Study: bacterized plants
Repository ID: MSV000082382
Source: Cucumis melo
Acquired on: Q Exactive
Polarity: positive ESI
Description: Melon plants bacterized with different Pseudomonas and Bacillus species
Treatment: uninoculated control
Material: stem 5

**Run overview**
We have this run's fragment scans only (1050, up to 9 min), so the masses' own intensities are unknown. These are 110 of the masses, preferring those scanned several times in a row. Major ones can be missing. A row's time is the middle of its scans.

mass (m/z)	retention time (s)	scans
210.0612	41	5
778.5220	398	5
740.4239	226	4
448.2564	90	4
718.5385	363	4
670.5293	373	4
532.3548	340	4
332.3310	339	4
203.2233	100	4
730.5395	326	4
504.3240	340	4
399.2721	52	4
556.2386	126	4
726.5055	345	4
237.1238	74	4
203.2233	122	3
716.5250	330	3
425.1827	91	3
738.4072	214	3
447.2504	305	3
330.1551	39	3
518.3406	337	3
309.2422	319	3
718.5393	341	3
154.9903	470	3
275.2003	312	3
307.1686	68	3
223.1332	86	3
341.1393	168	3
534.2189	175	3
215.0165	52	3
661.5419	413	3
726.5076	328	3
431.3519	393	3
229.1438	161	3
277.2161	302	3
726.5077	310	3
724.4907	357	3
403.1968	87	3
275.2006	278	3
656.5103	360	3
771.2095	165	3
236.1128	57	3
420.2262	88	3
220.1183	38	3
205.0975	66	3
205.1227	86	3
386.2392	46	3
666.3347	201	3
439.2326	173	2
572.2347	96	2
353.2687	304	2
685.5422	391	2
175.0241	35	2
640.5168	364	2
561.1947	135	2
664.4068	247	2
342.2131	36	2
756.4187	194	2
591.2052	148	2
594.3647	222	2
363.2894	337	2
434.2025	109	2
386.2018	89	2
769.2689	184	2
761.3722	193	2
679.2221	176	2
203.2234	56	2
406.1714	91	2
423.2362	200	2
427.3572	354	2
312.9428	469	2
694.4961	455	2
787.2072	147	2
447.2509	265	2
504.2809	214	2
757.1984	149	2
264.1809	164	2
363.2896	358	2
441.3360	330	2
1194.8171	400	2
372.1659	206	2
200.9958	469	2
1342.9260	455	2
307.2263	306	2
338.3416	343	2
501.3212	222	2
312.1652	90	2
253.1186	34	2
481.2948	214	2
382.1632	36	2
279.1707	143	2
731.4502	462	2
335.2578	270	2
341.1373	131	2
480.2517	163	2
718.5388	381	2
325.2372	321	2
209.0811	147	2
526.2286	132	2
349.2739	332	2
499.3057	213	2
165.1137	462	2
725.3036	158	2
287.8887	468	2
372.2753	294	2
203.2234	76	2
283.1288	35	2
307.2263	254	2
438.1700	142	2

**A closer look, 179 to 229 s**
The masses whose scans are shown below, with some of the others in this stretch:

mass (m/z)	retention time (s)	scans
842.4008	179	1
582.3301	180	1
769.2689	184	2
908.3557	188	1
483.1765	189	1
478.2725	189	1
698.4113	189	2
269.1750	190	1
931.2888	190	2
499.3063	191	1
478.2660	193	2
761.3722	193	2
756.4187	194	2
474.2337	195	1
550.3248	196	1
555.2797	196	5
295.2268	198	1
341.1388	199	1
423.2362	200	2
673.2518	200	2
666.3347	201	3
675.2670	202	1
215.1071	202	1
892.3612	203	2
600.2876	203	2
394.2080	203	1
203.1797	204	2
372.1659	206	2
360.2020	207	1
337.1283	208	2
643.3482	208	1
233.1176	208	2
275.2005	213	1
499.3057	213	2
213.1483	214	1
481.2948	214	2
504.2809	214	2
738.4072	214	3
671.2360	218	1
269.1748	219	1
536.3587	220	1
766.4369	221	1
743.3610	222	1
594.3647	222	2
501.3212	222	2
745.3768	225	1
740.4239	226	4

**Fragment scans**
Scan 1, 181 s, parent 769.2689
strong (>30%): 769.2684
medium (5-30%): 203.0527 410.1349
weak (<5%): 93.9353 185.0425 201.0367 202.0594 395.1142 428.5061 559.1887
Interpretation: Ion C37H46NaO16+, likely [M+Na]+ of C37H46O16; structure open.
Peak formulas, by exact mass:
  185.0425: C6H10NaO5+
  201.0367: C6H10NaO6+
  203.0527: C6H12NaO6+
  769.2684: precursor

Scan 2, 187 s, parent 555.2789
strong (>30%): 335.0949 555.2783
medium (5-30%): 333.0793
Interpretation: Ion C26H44NaO11+, likely [M+Na]+ of C26H44O11; structure open.
Peak formulas, by exact mass:
  333.0793: C11H18NaO10+
  335.0949: C11H20NaO10+
  555.2783: precursor

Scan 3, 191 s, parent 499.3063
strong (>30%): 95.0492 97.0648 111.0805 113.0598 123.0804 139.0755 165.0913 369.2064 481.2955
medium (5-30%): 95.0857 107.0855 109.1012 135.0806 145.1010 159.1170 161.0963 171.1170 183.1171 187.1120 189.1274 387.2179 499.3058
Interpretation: The ion is C30H43O6+. May be an in-source fragment.
Peak formulas, by exact mass:
  95.0492: C6H7O+
  95.0857: C7H11+
  97.0648: C6H9O+
  107.0855: C8H11+
  109.1012: C8H13+
  111.0805: C7H11O+
  113.0598: C6H9O2+
  123.0804: C8H11O+
  135.0806: C9H11O+
  139.0755: C8H11O2+
  145.1010: C11H13+
  159.1170: C12H15+
  161.0963: C11H13O+
  165.0913: C10H13O2+
  171.1170: C13H15+
  183.1171: C14H15+
  187.1120: C13H15O+
  189.1274: C13H17O+
  369.2064: C23H29O4+
  387.2179: C23H31O5+
  481.2955: C30H41O5+
  499.3058: precursor

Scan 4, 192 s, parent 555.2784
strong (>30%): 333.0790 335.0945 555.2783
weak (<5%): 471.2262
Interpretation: Ion C26H44NaO11+, likely [M+Na]+ of C26H44O11; structure open.
Peak formulas, by exact mass:
  333.0790: C11H18NaO10+
  335.0945: C11H20NaO10+
  555.2783: precursor

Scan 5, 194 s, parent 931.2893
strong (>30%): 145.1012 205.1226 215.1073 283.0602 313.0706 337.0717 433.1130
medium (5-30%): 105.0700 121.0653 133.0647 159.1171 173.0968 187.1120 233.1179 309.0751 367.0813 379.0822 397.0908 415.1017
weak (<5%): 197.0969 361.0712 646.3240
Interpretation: By mass alone: 159.1171 C12H15+, 145.1012 C11H13+, 121.0653 C8H9O+, 105.0700 C8H9+. Formula: undetermined. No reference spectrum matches.

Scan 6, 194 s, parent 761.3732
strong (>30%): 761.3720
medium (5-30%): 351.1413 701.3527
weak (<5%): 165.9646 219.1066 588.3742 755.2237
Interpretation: Ion C38H58NaO14+, likely [M+Na]+ of C38H58O14; structure open. Class: Steroids and steroid derivatives.
Peak formulas, by exact mass:
  351.1413: C16H24NaO7+
  761.3720: precursor

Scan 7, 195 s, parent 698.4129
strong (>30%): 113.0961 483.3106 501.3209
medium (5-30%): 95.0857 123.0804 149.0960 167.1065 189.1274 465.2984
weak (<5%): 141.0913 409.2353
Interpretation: Ion C36H60NO12+, likely [M+NH4]+ of C36H56O12; structure open.
Ranked candidates for C36H56O12 [M+NH4]+:
  0.13 CC(C)(O)CCC(=O)C(C)(O)C1C(O)CC2(C)C3CC=C4C(CC(OC5OC(CO)C(O)C(O)C5O)C(=O)C4(C)C)C3(C)C(=O)CC12C
  0.87 something else
Peak formulas, by exact mass:
  95.0857: C7H11+
  113.0961: C7H13O+
  123.0804: C8H11O+
  141.0913: C8H13O2+
  149.0960: C10H13O+
  167.1065: C10H15O2+
  189.1274: C13H17O+
  501.3209: C30H45O6+

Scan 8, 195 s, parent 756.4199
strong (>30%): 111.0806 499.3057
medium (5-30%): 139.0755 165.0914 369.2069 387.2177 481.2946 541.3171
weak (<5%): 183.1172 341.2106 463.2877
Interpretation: Comes out with scan 6, and the two masses fit one molecule, C38H58O14, as [M+Na]+ there and [M+NH4]+ here. So this ion is probably C38H62NO14+.
Peak formulas, by exact mass:
  111.0806: C7H11O+
  139.0755: C8H11O2+
  165.0914: C10H13O2+
  183.1172: C14H15+
  341.2106: C22H29O3+
  369.2069: C23H29O4+
  387.2177: C23H31O5+
  463.2877: C23H43O9+
  499.3057: C30H43O6+

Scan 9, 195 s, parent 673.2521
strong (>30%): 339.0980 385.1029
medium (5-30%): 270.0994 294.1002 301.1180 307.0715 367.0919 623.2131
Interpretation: Ion C35H37N4O10+, likely [M+H]+ of C35H36N4O10; structure open. Class: Tetrapyrroles and derivatives.
Peak formulas, by exact mass:
  301.1180: C16H17N2O4+
  307.0715: C17H11N2O4+
  339.0980: C18H15N2O5+
  367.0919: C19H15N2O6+
  385.1029: C19H17N2O7+
  623.2131: C34H31N4O8+

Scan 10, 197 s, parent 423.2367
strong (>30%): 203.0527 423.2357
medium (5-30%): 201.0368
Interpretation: Ion C21H36NaO7+, likely [M+Na]+ of C21H36O7; structure open. A better scan would help confirm this.
Peak formulas, by exact mass:
  201.0368: C6H10NaO6+
  203.0527: C6H12NaO6+
  423.2357: precursor

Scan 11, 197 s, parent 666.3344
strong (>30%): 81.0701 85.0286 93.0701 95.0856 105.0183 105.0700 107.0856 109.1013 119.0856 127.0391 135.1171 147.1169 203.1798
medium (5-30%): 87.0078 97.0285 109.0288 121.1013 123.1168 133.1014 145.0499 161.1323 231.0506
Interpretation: Ion C30H52NO15+, likely [M+NH4]+ of C30H48O15; structure open.
Peak formulas, by exact mass:
  81.0701: C6H9+
  85.0286: C4H5O2+
  87.0078: C3H3O3+
  93.0701: C7H9+
  95.0856: C7H11+
  97.0285: C5H5O2+
  105.0183: C3H5O4+
  105.0700: C8H9+
  107.0856: C8H11+
  109.0288: C6H5O2+
  109.1013: C8H13+
  119.0856: C9H11+
  121.1013: C9H13+
  123.1168: C9H15+
  127.0391: C6H7O3+
  133.1014: C10H13+
  135.1171: C10H15+
  145.0499: C6H9O4+
  147.1169: C11H15+
  161.1323: C12H17+
  203.1798: C15H23+
  231.0506: C9H11O7+

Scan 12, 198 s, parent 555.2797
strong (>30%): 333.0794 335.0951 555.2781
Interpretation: Ion C26H44NaO11+, likely [M+Na]+ of C26H44O11; structure open.
Peak formulas, by exact mass:
  333.0794: C11H18NaO10+
  335.0951: C11H20NaO10+
  555.2781: precursor

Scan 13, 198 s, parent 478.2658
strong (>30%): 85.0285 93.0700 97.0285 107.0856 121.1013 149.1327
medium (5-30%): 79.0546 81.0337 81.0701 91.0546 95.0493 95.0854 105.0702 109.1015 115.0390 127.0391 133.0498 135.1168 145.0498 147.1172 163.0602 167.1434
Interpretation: Level 3: related to the [M+NH4]+ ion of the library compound, CC1(C)C2CC=C(COC3OC(COC4OCC(O)(CO)C4O)C(O)C(O)C3O)C1C2, with +CH2 (+14.0157 Da). Formula C22H36O10, [M+NH4]+. Treat the relationship as a lead only.
Peak formulas, by exact mass:
  79.0546: C6H7+
  81.0337: C5H5O+
  81.0701: C6H9+
  85.0285: C4H5O2+
  91.0546: C7H7+
  93.0700: C7H9+
  95.0493: C6H7O+
  95.0854: C7H11+
  97.0285: C5H5O2+
  105.0702: C8H9+
  107.0856: C8H11+
  109.1015: C8H13+
  115.0390: C5H7O3+
  121.1013: C9H13+
  127.0391: C6H7O3+
  133.0498: C5H9O4+
  135.1168: C10H15+
  145.0498: C6H9O4+
  147.1172: C11H15+
  149.1327: C11H17+
  163.0602: C6H11O5+

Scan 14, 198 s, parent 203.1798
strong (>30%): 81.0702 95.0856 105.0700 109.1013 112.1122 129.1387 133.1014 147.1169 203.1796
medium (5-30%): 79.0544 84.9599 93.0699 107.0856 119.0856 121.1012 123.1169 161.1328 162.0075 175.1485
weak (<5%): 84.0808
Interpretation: The ion is C15H23+.
Peak formulas, by exact mass:
  79.0544: C6H7+
  81.0702: C6H9+
  93.0699: C7H9+
  95.0856: C7H11+
  105.0700: C8H9+
  107.0856: C8H11+
  109.1013: C8H13+
  119.0856: C9H11+
  121.1012: C9H13+
  123.1169: C9H15+
  133.1014: C10H13+
  147.1169: C11H15+
  161.1328: C12H17+
  175.1485: C13H19+
  203.1796: precursor

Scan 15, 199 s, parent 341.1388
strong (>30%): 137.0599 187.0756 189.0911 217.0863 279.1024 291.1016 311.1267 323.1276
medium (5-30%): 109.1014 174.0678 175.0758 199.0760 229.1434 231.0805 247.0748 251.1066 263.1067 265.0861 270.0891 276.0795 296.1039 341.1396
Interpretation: The ion is C20H21O5+.
Peak formulas, by exact mass:
  109.1014: C8H13+
  137.0599: C8H9O2+
  174.0678: C11H10O2+•
  175.0758: C11H11O2+
  187.0756: C12H11O2+
  189.0911: C12H13O2+
  199.0760: C13H11O2+
  217.0863: C13H13O3+
  231.0805: C17H11O+
  247.0748: C17H11O2+
  251.1066: C17H15O2+
  263.1067: C18H15O2+
  265.0861: C17H13O3+
  279.1024: C18H15O3+
  291.1016: C19H15O3+
  296.1039: C18H16O4+•
  311.1267: C19H19O4+
  323.1276: C20H19O4+
  341.1396: precursor

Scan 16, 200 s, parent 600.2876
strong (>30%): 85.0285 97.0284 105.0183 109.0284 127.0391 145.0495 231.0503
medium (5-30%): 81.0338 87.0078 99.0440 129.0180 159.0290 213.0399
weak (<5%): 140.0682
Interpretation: Ion C25H46NO15+, likely [M+NH4]+ of C25H42O15; structure open.
Peak formulas, by exact mass:
  81.0338: C5H5O+
  85.0285: C4H5O2+
  87.0078: C3H3O3+
  97.0284: C5H5O2+
  99.0440: C5H7O2+
  105.0183: C3H5O4+
  109.0284: C6H5O2+
  127.0391: C6H7O3+
  129.0180: C5H5O4+
  145.0495: C6H9O4+
  159.0290: C6H7O5+
  213.0399: C9H9O6+
  231.0503: C9H11O7+

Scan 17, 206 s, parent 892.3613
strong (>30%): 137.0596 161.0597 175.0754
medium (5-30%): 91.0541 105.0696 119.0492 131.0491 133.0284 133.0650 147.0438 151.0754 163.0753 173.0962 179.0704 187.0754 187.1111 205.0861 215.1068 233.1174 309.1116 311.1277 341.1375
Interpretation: Best ion formula, uncertain: C43H58NO19+. A better scan would help confirm this.
Peak formulas, by exact mass:
  91.0541: C7H7+
  105.0696: C8H9+
  119.0492: C8H7O+
  131.0491: C9H7O+
  133.0284: C8H5O2+
  133.0650: C9H9O+
  137.0596: C8H9O2+
  147.0438: C9H7O2+
  151.0754: C9H11O2+
  161.0597: C10H9O2+
  163.0753: C10H11O2+
  173.0962: C12H13O+
  175.0754: C11H11O2+
  179.0704: C10H11O3+
  187.0754: C12H11O2+
  187.1111: C13H15O+
  205.0861: C12H13O3+
  215.1068: C14H15O2+
  233.1174: C14H17O3+
  309.1116: C19H17O4+
  311.1277: C19H19O4+
  341.1375: C20H21O5+

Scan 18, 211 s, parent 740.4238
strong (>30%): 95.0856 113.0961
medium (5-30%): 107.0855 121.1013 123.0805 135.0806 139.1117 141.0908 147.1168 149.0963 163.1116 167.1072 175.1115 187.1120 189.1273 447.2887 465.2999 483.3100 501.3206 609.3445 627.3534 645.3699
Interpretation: Likely Arvenin II, CC(=O)OC(C)(C)CCC(=O)C(C)(O)C1C(O)CC2(C)C3CC=C4C(CC(OC5OC(CO)C(O)C(O)C5O)C(=O)C4(C)C)C3(C)C(=O)CC12C or a close isomer (C38H58O13, [M+NH4]+). Class: Steroids and steroid derivatives.
Ranked candidates for C38H58O13 [M+NH4]+:
  0.13 Arvenin II, CC(=O)OC(C)(C)CCC(=O)C(C)(O)C1C(O)CC2(C)C3CC=C4C(CC(OC5OC(CO)C(O)C(O)C5O)C(=O)C4(C)C)C3(C)C(=O)CC12C
  0.87 something else
Peak formulas, by exact mass:
  95.0856: C7H11+
  107.0855: C8H11+
  113.0961: C7H13O+
  121.1013: C9H13+
  123.0805: C8H11O+
  135.0806: C9H11O+
  139.1117: C9H15O+
  141.0908: C8H13O2+
  147.1168: C11H15+
  149.0963: C10H13O+
  163.1116: C11H15O+
  167.1072: C10H15O2+
  175.1115: C12H15O+
  187.1120: C13H15O+
  189.1273: C13H17O+
  483.3100: C30H43O5+
  501.3206: C30H45O6+
  609.3445: C36H49O8+
  627.3534: C36H51O9+
  645.3699: C32H55NO12+•

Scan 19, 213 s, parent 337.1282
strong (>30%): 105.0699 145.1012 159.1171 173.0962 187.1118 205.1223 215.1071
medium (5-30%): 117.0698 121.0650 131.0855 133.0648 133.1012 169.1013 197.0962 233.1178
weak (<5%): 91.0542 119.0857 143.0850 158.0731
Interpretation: Ion C17H21O7+, likely [M+H]+ of C17H20O7; structure open.
Peak formulas, by exact mass:
  91.0542: C7H7+
  105.0699: C8H9+
  117.0698: C9H9+
  119.0857: C9H11+
  121.0650: C8H9O+
  131.0855: C10H11+
  133.0648: C9H9O+
  133.1012: C10H13+
  143.0850: C11H11+
  145.1012: C11H13+
  159.1171: C12H15+
  169.1013: C13H13+
  173.0962: C12H13O+
  187.1118: C13H15O+
  197.0962: C14H13O+
  205.1223: C13H17O2+
  215.1071: C14H15O2+
  233.1178: C14H17O3+

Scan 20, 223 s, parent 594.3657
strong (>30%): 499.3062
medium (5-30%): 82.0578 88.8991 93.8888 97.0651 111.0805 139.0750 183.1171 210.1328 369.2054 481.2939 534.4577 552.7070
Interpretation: Ion C32H52NO9+, likely [M+NH4]+ of C32H48O9; structure open. A better scan would help confirm this.
Ranked candidates for C32H48O9 [M+NH4]+:
  0.30 CC(=O)OC(C)(C)C=CC(=O)C(C)(O)C1C(O)CC2(C)C3C(O)C=C4C(CC(O)C(O)C4(C)C)C3(C)C(=O)CC12C
  0.04 CC(=O)OC1C(C(C)(O)C(=O)C=CC(C)(C)O)C2(C)CC(=O)C3(C)C4CC(O)C(O)C(C)(C)C4=CCC3C2(C)C1O
  0.04 CC(=O)OC(C)(C)C=CC(=O)C(C)(O)C1C(O)CC2(C)C3CC=C(C(C)C)C(CC(=O)CO)C3(CO)C(=O)CC12C
  0.04 CC(=O)OC1C(O)C(C(C)(O)C(=O)C=CC(C)(C)O)C2(C)CC(=O)C3(C)C4CC(O)C(O)C(C)(C)C4=CCC3C12C
  0.58 something else
Peak formulas, by exact mass:
  97.0651: C6H9O+
  111.0805: C7H11O+
  139.0750: C8H11O2+
  183.1171: C14H15+
  210.1328: C8H20NO5+
  481.2939: C30H41O5+
  499.3062: C30H43O6+

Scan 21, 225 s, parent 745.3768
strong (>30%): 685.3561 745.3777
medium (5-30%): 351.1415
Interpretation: This mass peaks at the same time as that of scan 18, and together they fit one molecule, C38H58O13, as [M+NH4]+ there and [M+Na]+ here. Likely Arvenin II, CC(=O)OC(C)(C)CCC(=O)C(C)(O)C1C(O)CC2(C)C3CC=C4C(CC(OC5OC(CO)C(O)C(O)C5O)C(=O)C4(C)C)C3(C)C(=O)CC12C or a close isomer (C38H58O13, [M+Na]+). Class: Steroids and steroid derivatives.
Ranked candidates for C38H58O13 [M+Na]+:
  0.45 Arvenin II, CC(=O)OC(C)(C)CCC(=O)C(C)(O)C1C(O)CC2(C)C3CC=C4C(CC(OC5OC(CO)C(O)C(O)C5O)C(=O)C4(C)C)C3(C)C(=O)CC12C
  0.55 something else
Peak formulas, by exact mass:
  351.1415: C16H24NaO7+
  685.3561: C36H54NaO11+
  745.3777: precursor

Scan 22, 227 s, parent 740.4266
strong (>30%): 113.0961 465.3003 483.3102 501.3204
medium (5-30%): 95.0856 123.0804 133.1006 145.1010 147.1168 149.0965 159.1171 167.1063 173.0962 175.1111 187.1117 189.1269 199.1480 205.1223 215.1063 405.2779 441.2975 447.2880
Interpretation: Ion C38H62NO13+, likely [M+NH4]+ of C38H58O13; structure open. Class: Steroids and steroid derivatives. A better scan would help confirm this.
Ranked candidates for C38H58O13 [M+NH4]+:
  0.24 Arvenin II, CC(=O)OC(C)(C)CCC(=O)C(C)(O)C1C(O)CC2(C)C3CC=C4C(CC(OC5OC(CO)C(O)C(O)C5O)C(=O)C4(C)C)C3(C)C(=O)CC12C
  0.76 something else
Peak formulas, by exact mass:
  95.0856: C7H11+
  113.0961: C7H13O+
  123.0804: C8H11O+
  133.1006: C10H13+
  145.1010: C11H13+
  147.1168: C11H15+
  149.0965: C10H13O+
  159.1171: C12H15+
  167.1063: C10H15O2+
  173.0962: C12H13O+
  175.1111: C12H15O+
  187.1117: C13H15O+
  189.1269: C13H17O+
  199.1480: C15H19+
  205.1223: C13H17O2+
  215.1063: C14H15O2+
  405.2779: C28H37O2+
  441.2975: C28H41O4+
  483.3102: C30H43O5+
  501.3204: C30H45O6+

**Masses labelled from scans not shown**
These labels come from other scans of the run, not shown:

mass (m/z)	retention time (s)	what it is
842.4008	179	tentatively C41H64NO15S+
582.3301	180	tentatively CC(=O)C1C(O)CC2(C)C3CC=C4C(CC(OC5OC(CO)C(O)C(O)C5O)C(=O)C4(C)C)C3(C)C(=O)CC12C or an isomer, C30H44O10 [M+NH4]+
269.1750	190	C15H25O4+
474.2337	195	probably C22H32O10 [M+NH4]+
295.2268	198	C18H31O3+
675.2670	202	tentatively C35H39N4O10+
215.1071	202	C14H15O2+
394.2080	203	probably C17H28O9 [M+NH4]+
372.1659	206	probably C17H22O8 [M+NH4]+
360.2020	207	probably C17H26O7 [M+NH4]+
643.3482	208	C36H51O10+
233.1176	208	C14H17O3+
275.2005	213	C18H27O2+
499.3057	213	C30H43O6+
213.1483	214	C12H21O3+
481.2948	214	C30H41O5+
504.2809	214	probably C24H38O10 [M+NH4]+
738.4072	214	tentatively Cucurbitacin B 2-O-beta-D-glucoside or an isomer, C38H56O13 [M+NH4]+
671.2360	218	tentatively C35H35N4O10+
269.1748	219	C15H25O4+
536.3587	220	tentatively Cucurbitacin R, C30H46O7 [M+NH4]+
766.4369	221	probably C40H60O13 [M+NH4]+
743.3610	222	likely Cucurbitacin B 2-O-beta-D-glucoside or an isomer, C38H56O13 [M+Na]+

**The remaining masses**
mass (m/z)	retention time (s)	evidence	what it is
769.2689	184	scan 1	probably C37H46O16 [M+Na]+
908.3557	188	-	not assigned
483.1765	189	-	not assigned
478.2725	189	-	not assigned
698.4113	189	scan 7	probably C36H56O12 [M+NH4]+
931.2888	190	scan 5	not assigned
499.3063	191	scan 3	C30H43O6+
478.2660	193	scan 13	probably C22H36O10 [M+NH4]+
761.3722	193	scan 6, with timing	probably [M+Na]+ of the molecule that gives 756.4187 (C38H58O14)
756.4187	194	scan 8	probably C38H58O14 [M+NH4]+
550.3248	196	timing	probably [M+NH4]+ of the molecule that gives 555.2797 (C26H44O11)
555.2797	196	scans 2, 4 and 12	probably C26H44O11 [M+Na]+
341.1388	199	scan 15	C20H21O5+
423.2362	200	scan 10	probably C21H36O7 [M+Na]+
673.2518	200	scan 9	probably C35H36N4O10 [M+H]+
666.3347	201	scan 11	probably C30H48O15 [M+NH4]+
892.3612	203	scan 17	tentatively C43H58NO19+
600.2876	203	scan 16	probably C25H42O15 [M+NH4]+
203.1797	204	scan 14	C15H23+
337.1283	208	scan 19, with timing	probably [M+H-H2O]+ of the molecule that gives 372.1659 (C17H22O8)
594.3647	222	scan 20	probably C32H48O9 [M+NH4]+
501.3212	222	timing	probably [M+H-H2O]+ of the molecule that gives 536.3587 (tentatively Cucurbitacin R)
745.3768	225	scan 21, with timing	probably [M+Na]+ of the molecule that gives 740.4239 (likely Arvenin II or an isomer)
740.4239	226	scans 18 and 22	likely Arvenin II or an isomer, C38H58O13 [M+NH4]+

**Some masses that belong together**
- At 194 s, 2 masses probably come from one molecule, C38H58O14: 756.4187 [M+NH4]+ and 761.3722 [M+Na]+.
- At 196 s, 2 masses probably come from one molecule, C26H44O11: 555.2797 [M+Na]+ and 550.3248 [M+NH4]+.
- At 206 s, 2 masses probably come from one molecule, C17H22O8: 372.1659 [M+NH4]+ and 337.1283 [M+H-H2O]+.
- At 220 s, 2 masses probably come from one molecule, tentatively Cucurbitacin R (C30H46O7): 536.3587 [M+NH4]+ and 501.3212 [M+H-H2O]+.
- At 226 s, 2 masses probably come from one molecule, likely Arvenin II or an isomer (C38H58O13): 740.4239 [M+NH4]+ and 745.3768 [M+Na]+.